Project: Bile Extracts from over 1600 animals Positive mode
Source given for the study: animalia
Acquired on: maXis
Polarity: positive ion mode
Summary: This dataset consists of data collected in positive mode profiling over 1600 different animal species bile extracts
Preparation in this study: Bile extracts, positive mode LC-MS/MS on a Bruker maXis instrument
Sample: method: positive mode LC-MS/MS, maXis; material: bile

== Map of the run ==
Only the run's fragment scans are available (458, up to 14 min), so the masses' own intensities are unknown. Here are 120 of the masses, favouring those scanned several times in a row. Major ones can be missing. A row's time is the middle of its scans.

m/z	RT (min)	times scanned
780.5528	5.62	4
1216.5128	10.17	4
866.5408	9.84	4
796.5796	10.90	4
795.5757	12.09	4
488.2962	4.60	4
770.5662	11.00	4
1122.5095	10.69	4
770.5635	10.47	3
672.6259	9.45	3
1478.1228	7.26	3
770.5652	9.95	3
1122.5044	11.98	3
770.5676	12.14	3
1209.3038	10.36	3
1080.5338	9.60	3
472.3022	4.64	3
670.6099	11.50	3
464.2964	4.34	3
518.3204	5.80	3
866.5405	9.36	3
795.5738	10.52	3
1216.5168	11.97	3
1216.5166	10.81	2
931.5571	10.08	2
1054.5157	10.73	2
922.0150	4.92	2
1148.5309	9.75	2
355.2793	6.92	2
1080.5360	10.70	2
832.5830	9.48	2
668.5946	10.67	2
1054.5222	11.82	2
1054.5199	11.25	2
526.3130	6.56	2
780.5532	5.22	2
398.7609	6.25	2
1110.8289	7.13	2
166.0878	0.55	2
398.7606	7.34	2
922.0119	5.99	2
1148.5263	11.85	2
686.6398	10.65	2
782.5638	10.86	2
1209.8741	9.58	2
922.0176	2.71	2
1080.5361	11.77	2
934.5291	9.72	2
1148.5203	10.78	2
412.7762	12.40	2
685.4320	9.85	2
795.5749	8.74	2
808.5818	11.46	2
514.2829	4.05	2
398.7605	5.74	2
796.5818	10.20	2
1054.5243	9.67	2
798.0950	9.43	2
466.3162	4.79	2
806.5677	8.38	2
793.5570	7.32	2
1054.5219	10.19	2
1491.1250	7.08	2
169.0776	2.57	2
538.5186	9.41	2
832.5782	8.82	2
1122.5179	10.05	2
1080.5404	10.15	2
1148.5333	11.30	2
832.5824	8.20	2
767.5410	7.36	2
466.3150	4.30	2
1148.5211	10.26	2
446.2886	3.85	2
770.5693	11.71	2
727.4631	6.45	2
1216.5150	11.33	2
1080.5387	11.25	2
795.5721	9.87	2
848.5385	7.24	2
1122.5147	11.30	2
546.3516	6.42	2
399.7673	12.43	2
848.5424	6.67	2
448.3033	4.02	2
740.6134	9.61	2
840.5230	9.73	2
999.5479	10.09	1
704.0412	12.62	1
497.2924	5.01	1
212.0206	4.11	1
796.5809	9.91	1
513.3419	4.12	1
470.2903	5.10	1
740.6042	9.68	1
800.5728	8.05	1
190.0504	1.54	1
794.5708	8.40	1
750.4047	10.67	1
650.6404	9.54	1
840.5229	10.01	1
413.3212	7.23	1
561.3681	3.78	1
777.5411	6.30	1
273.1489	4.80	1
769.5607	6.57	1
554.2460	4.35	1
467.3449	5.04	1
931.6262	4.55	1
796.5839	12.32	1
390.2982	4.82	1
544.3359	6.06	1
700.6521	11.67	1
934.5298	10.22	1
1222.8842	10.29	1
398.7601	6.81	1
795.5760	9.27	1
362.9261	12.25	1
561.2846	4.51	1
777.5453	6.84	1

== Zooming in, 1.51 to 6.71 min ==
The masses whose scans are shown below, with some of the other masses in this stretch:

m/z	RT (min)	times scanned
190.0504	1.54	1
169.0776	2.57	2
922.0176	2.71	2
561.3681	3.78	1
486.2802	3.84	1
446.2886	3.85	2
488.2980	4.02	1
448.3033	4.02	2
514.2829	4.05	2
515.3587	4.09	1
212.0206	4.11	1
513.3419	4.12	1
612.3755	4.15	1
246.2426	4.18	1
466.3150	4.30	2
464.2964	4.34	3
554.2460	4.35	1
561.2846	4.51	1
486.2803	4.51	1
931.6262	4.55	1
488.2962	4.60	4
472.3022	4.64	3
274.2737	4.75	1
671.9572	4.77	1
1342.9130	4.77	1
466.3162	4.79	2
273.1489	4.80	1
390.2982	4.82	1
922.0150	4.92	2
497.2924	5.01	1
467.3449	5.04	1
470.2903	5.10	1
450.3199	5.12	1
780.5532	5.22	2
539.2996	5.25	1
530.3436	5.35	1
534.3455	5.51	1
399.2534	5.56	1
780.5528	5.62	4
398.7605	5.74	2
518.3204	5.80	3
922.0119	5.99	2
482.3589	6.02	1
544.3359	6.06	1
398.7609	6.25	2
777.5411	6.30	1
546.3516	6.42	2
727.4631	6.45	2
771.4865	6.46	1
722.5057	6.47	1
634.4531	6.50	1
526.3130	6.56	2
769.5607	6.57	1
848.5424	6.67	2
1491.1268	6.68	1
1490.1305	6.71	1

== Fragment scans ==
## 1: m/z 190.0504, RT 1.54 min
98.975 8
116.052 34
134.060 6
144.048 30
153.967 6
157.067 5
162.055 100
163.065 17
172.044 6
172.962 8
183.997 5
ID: [M+H]+ of C10H7NO3, probably Kynurenic acid, O=C(O)c1cc(=O)c2ccccc2[nH]1. This scan alone may not settle the call.
Candidates for C10H7NO3 [M+H]+, with the chance of each:
- Kynurenic acid, O=C(O)c1cc(=O)c2ccccc2[nH]1, p=71%
- 8-hydroxy-2-quinolinecarboxylic acid, O=C(O)c1ccc2cccc(O)c2n1, p=4%
- none of these, p=25%
Peak formulas, by exact mass:
- m/z 162.055 C9H8NO2+
- m/z 134.060 C8H8NO+

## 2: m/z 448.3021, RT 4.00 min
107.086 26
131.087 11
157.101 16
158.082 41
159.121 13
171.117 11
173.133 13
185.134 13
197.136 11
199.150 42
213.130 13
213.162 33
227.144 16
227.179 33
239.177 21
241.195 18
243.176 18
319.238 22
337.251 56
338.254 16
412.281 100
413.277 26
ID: Likely glycocholic acid, CC(CCC(=O)NCC(=O)O)C1CCC2C3C(O)CC4CC(O)CCC4(C)C3CC(O)C12C or a close isomer (C26H43NO6, [M+H-H2O]+).
Candidates for C26H43NO6 [M+H-H2O]+, with the chance of each:
- glycocholic acid, CC(CCC(=O)NCC(=O)O)C1CCC2C3C(O)CC4CC(O)CCC4(C)C3CC(O)C12C, p=31%
- CC(CCC(=O)NCC(=O)O)C1CCC2C3(O)CCC4CC(O)CCC4(C)C3CC(O)C12C, p=6%
- none of these, p=63%
Peak formulas, by exact mass:
- m/z 412.281 C26H38NO3+
- m/z 337.251 C24H33O+
- m/z 243.176 C17H23O+
- m/z 241.195 C18H25+
- m/z 227.179 C17H23+
- m/z 227.144 C16H19O+
- m/z 213.162 C16H21+
- m/z 171.117 C13H15+
- m/z 158.082 C7H12NO3+
- m/z 157.101 C12H13+
- m/z 107.086 C8H11+

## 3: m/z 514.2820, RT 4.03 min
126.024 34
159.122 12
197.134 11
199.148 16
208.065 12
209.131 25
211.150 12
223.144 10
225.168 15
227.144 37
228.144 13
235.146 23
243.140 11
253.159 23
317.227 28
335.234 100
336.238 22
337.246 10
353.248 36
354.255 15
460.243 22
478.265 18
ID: Ion formula C26H44NO7S+; adduct and structure open.
Peak formulas, by exact mass:
- m/z 478.265 C26H40NO5S+
- m/z 354.255 C24H34O2+•
- m/z 317.227 C24H29+
- m/z 253.159 C18H21O+
- m/z 243.140 C13H23O2S+
- m/z 235.146 C18H19+
- m/z 227.144 C16H19O+
- m/z 225.168 C14H25S+
- m/z 211.150 C13H23S+
- m/z 209.131 C16H17+
- m/z 199.148 C15H19+
- m/z 197.134 C12H21S+

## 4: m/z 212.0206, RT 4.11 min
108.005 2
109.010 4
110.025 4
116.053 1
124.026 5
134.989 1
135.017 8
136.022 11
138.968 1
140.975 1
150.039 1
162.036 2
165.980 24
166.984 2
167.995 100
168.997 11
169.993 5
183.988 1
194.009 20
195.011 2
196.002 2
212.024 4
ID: Ion formula C9H10NOS2+; adduct and structure open. This scan alone may not settle the call.

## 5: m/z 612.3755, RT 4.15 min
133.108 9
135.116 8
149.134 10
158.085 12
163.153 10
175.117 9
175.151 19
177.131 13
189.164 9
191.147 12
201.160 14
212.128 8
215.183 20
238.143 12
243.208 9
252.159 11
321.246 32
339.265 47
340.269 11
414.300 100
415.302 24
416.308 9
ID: Tentative composition C32H54NO10+. Likely class: Steroids and steroid derivatives.
Candidates for C32H53NO10 [M+H]+, with the chance of each:
- CC(CCC(=O)NCC(=O)O)C1CCC2C3C(O)CC4CC(OC5OC(CO)C(O)C(O)C5O)CCC4(C)C3CCC12C (in silico), p=5%
- CC(CCC(=O)NCC(=O)O)C1CCC2C3CCC4CC(OC5OC(CO)C(O)C(O)C5O)CCC4(C)C3CC(O)C12C, p=5%
- none of these, p=90%
Peak formulas, by exact mass:
- m/z 414.300 C26H40NO3+
- m/z 339.265 C24H35O+
- m/z 321.246 C23H31N+•
- m/z 252.159 C14H22NO3+
- m/z 238.143 C13H20NO3+
- m/z 212.128 C11H18NO3+
- m/z 189.164 C14H21+
- m/z 135.116 C10H15+

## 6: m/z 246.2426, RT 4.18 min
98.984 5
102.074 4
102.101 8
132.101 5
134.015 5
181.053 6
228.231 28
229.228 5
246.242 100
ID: Tentative composition C14H32NO2+.
Peak formulas, by exact mass:
- m/z 246.242 C14H32NO2+ (precursor)
- m/z 228.231 C14H30NO+
- m/z 132.101 C6H14NO2+

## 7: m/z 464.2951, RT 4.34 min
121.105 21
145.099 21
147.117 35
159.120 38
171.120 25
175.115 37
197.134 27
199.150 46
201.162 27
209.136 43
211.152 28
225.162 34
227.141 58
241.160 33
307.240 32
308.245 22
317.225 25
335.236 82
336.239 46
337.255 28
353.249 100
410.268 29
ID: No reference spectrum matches. Tentative formulas, best first: C23H47NO4PS+ 0.09. Fragments with one fitting formula: 147.117 C11H15+.

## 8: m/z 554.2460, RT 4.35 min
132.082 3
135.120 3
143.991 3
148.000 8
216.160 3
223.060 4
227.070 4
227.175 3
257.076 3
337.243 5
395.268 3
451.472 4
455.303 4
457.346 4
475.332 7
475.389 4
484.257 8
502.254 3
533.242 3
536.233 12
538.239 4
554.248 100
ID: Tentative composition C29H36N3O8+. This scan alone may not settle the call.

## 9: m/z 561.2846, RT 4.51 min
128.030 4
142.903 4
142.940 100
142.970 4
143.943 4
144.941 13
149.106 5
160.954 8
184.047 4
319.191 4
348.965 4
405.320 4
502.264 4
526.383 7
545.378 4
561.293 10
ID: Tentative composition C29H46NaO7S+. Another ion of the same compound would help confirm this.
Peak formulas, by exact mass:
- m/z 160.954 C4HO5S+
- m/z 142.940 C2NaO4S+

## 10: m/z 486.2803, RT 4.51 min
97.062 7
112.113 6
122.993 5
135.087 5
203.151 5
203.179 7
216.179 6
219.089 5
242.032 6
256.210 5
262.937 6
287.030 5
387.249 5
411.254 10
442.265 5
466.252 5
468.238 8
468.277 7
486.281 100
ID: Ion C26H41NNaO6+, likely [M+Na]+ of C26H41NO6; structure open. Likely class: Steroids and steroid derivatives. This scan alone may not settle the call.
Peak formulas, by exact mass:
- m/z 486.281 C26H41NNaO6+ (precursor)
- m/z 411.254 C26H35O4+
- m/z 387.249 C22H36NaO4+
- m/z 219.089 C12H13NO3+•
- m/z 203.179 C15H23+
- m/z 112.113 C7H14N+
- m/z 97.062 C4H10NaO+

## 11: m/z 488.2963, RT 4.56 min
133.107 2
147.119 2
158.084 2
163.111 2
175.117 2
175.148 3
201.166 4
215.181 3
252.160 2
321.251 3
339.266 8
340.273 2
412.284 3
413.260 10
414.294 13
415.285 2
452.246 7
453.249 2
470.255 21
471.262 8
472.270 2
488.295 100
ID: Ion formula C26H43NNaO6+; adduct and structure open. This scan alone may not settle the call.

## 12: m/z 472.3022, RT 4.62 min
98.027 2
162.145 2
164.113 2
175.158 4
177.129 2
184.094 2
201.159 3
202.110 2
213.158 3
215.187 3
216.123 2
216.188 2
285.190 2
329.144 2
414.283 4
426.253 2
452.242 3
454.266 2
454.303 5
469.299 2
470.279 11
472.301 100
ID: Tentative composition C26H43NNaO5+. This scan alone may not settle the call.

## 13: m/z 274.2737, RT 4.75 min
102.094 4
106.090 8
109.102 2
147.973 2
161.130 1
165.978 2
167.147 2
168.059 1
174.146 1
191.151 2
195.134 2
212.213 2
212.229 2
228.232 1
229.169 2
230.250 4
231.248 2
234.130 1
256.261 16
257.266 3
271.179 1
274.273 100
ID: Ion formula C16H36NO2+; adduct and structure open.

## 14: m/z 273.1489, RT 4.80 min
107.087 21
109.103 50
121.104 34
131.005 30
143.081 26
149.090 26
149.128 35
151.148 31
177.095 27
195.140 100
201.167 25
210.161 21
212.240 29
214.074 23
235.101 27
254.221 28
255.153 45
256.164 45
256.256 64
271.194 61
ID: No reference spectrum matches. No formula scored well. Fragments with one fitting formula: 151.148 C11H19+, 149.128 C6H17N2O2+.

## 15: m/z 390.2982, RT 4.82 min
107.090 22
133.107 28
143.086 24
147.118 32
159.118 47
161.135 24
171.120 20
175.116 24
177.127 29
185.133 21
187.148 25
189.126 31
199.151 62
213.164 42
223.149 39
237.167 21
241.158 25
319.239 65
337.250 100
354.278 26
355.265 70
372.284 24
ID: Ion formula C24H40NO3+; adduct and structure open. This scan alone may not settle the call.

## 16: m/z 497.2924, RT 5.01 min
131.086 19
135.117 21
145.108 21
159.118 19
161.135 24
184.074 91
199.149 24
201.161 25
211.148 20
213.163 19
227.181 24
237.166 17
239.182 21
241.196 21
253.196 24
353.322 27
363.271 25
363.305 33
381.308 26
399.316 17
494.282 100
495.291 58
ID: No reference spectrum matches. No formula scored well. Losses from the precursor: H3PO4 to 399.316. Fragments with one fitting formula: 135.117 C10H15+, 131.086 C10H11+.

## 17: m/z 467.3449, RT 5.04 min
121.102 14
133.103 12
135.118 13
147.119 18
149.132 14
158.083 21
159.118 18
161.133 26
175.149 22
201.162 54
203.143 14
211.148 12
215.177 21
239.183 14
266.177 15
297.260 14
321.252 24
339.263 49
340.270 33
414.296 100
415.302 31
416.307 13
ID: Ion formula C26H47N2O5+; adduct and structure open. Another ion of the same compound would help confirm this.

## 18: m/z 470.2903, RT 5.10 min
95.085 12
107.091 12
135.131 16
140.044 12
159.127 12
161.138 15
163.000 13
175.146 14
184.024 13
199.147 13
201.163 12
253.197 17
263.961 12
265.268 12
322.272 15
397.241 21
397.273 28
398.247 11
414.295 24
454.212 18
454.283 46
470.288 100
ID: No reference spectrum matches. No formula scored well. Fragments with one fitting formula: 95.085 C7H11+.

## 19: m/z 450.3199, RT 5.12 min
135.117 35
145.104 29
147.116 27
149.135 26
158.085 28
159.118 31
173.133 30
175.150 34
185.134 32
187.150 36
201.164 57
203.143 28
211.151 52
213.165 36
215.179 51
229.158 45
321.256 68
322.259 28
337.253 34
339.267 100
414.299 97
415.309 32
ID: Formula C26H43NO5, ion [M+H]+. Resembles glycodeoxycholic acid (C12CCC3CC(O)CCC3(C)C1CC(O)C1(C)C(C(C)CCC(=O)NCC(=O)O)CCC21) but not peak for peak; possibly an isomer. Alternative with the same formula: Glycohyodeoxycholic acid (CC(CCC(=O)NCC(=O)O)C1CCC2C3CC(O)C4CC(O)CCC4(C)C3CCC12C).
Peak formulas, by exact mass:
- m/z 414.299 C26H40NO3+
- m/z 339.267 C24H35O+
- m/z 337.253 C24H33O+
- m/z 321.256 C24H33+
- m/z 229.158 C16H21O+
- m/z 215.179 C16H23+
- m/z 213.165 C16H21+
- m/z 203.143 C14H19O+
- m/z 201.164 C15H21+
- m/z 173.133 C13H17+
- m/z 147.116 C11H15+
- m/z 135.117 C10H15+

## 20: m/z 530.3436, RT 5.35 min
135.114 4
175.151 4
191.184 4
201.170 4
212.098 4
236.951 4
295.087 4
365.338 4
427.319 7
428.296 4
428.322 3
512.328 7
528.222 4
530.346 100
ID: Tentative composition C29H49NNaO6+.

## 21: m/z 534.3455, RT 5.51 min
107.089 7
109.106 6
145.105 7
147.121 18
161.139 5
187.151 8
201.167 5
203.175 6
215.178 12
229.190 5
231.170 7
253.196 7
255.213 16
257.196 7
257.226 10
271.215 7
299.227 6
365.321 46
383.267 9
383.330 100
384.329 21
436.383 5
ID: Tentative composition C27H52NO7S+. This scan alone may not settle the call.
Peak formulas, by exact mass:
- m/z 384.329 C23H46NOS+
- m/z 365.321 C24H45S+
- m/z 257.226 C19H29+
- m/z 255.213 C16H31S+
- m/z 215.178 C16H23+
- m/z 201.167 C12H25S+
- m/z 187.151 C11H23S+
- m/z 147.121 C8H19S+
- m/z 145.105 C8H17S+

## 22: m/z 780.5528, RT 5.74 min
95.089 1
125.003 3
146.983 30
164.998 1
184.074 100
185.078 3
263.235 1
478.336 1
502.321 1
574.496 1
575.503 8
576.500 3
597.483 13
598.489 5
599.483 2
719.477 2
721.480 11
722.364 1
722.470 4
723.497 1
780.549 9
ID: Tentative composition C42H80NNaO8P+. Likely class: Glycerophospholipids.
Peak formulas, by exact mass:
- m/z 780.549 C42H80NNaO8P+ (precursor)
- m/z 722.470 C38H70NNaO8P+
- m/z 721.480 C39H71NaO8P+

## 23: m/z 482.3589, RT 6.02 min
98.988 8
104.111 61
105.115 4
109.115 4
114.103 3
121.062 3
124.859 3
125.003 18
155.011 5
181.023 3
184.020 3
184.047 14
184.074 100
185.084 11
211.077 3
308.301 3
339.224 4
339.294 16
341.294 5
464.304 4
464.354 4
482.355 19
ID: Ion C24H53NO6P+, likely [M+H]+ of C24H52NO6P; structure open. Likely class: Glycerophospholipids. This scan alone may not settle the call.
Peak formulas, by exact mass:
- m/z 482.355 C24H53NO6P+ (precursor)
- m/z 184.074 C5H15NO4P+

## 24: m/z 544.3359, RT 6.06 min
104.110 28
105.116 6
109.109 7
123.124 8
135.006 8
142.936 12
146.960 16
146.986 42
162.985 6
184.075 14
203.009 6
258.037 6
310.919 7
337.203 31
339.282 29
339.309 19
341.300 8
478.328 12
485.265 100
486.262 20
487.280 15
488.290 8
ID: A weak lead: LPC 20:4, C28H50NO7P, [M+H]+.
Peak formulas, by exact mass:
- m/z 487.280 C25H44O7P+
- m/z 486.262 C24H41NO7P+
- m/z 485.265 C25H42O7P+
- m/z 478.328 C24H49NO6P+
- m/z 203.009 C7H8O5P+
- m/z 184.075 C12H10NO+

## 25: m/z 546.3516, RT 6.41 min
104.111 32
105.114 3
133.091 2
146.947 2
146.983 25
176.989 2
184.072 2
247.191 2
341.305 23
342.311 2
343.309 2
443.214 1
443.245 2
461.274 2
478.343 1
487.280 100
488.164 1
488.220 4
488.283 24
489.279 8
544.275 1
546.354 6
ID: A weak lead: LPC 18:0, C26H54NO7P, [M+Na]+.
Peak formulas, by exact mass:
- m/z 546.354 C26H54NNaO7P+ (precursor)
- m/z 487.280 C23H45NaO7P+
- m/z 341.305 C21H41O3+

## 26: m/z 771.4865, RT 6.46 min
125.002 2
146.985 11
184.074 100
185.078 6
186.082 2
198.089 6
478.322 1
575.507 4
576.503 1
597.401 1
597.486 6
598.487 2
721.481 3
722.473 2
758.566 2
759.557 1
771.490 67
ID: A weak lead: PS 34:5, C40H68NO10P, [M+NH4]+. This scan alone may not settle the call.
Peak formulas, by exact mass:
- m/z 771.490 C40H72N2O10P+ (precursor)
- m/z 198.089 C6H17NO4P+

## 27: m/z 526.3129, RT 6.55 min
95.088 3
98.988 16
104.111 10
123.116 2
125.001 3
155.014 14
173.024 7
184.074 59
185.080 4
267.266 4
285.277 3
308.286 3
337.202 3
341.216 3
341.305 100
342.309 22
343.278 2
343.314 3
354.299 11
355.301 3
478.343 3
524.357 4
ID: A weak lead: LPS 18:0, C24H48NO9P, [M+H]+.
Peak formulas, by exact mass:
- m/z 354.299 C21H40NO3+
- m/z 341.305 C21H41O3+
- m/z 184.074 C5H15NO4P+

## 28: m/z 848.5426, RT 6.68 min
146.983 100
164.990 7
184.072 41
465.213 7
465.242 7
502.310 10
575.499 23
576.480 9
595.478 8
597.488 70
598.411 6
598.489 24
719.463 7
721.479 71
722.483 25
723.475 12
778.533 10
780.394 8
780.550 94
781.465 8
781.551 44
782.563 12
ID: Tentative composition C45H80NNaO10P+. Another ion of the same compound would help confirm this.

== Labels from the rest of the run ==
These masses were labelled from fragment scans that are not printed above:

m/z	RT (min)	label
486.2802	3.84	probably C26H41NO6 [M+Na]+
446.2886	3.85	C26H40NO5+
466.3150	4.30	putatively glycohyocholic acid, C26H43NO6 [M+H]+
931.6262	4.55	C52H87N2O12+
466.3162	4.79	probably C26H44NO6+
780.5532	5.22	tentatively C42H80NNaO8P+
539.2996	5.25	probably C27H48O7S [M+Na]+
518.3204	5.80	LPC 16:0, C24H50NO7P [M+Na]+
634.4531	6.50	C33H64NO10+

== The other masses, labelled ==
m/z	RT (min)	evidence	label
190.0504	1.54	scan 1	likely Kynurenic acid, C10H7NO3 [M+H]+
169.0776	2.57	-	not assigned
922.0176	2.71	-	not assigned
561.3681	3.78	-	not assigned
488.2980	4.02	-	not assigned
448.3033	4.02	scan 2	likely glycocholic acid or an isomer, C26H43NO6 [M+H-H2O]+
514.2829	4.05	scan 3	C26H44NO7S+
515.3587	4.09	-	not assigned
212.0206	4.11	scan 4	probably C9H10NOS2+
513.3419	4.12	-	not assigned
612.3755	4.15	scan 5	tentatively C32H54NO10+
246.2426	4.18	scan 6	tentatively C14H32NO2+
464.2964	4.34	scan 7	not assigned
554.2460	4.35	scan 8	tentatively C29H36N3O8+
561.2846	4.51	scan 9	tentatively C29H46NaO7S+
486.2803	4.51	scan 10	probably C26H41NO6 [M+Na]+
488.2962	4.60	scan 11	probably C26H43NNaO6+
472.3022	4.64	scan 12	tentatively C26H43NNaO5+
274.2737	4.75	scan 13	probably C16H36NO2+
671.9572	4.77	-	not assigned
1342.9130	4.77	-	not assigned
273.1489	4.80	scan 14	not assigned
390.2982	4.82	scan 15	probably C24H40NO3+
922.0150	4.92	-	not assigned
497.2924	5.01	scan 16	not assigned
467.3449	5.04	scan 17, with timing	probably [M+NH4]+ of the molecule that gives 450.3199 (tentatively glycodeoxycholic acid or an isomer)
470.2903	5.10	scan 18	not assigned
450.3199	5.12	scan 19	tentatively glycodeoxycholic acid or an isomer, C26H43NO5 [M+H]+
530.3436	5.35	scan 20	tentatively C29H49NNaO6+
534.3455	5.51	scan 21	tentatively C27H52NO7S+
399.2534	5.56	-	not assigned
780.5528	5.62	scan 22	tentatively C42H80NNaO8P+
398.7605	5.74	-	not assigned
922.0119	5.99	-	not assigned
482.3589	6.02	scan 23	probably C24H52NO6P [M+H]+
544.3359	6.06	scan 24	tentatively LPC 20:4, C28H50NO7P [M+H]+
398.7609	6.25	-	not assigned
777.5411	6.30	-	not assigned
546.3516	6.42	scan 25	tentatively LPC 18:0, C26H54NO7P [M+Na]+
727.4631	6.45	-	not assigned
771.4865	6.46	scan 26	tentatively PS 34:5, C40H68NO10P [M+NH4]+
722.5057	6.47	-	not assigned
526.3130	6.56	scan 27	tentatively LPS 18:0, C24H48NO9P [M+H]+
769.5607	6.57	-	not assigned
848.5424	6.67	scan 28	tentatively C45H80NNaO10P+
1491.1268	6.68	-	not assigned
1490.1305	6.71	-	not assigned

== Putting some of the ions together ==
- At 5.12 min, 2 masses probably come from one molecule, tentatively glycodeoxycholic acid or an isomer (C26H43NO5): 450.3199 [M+H]+ and 467.3449 [M+NH4]+.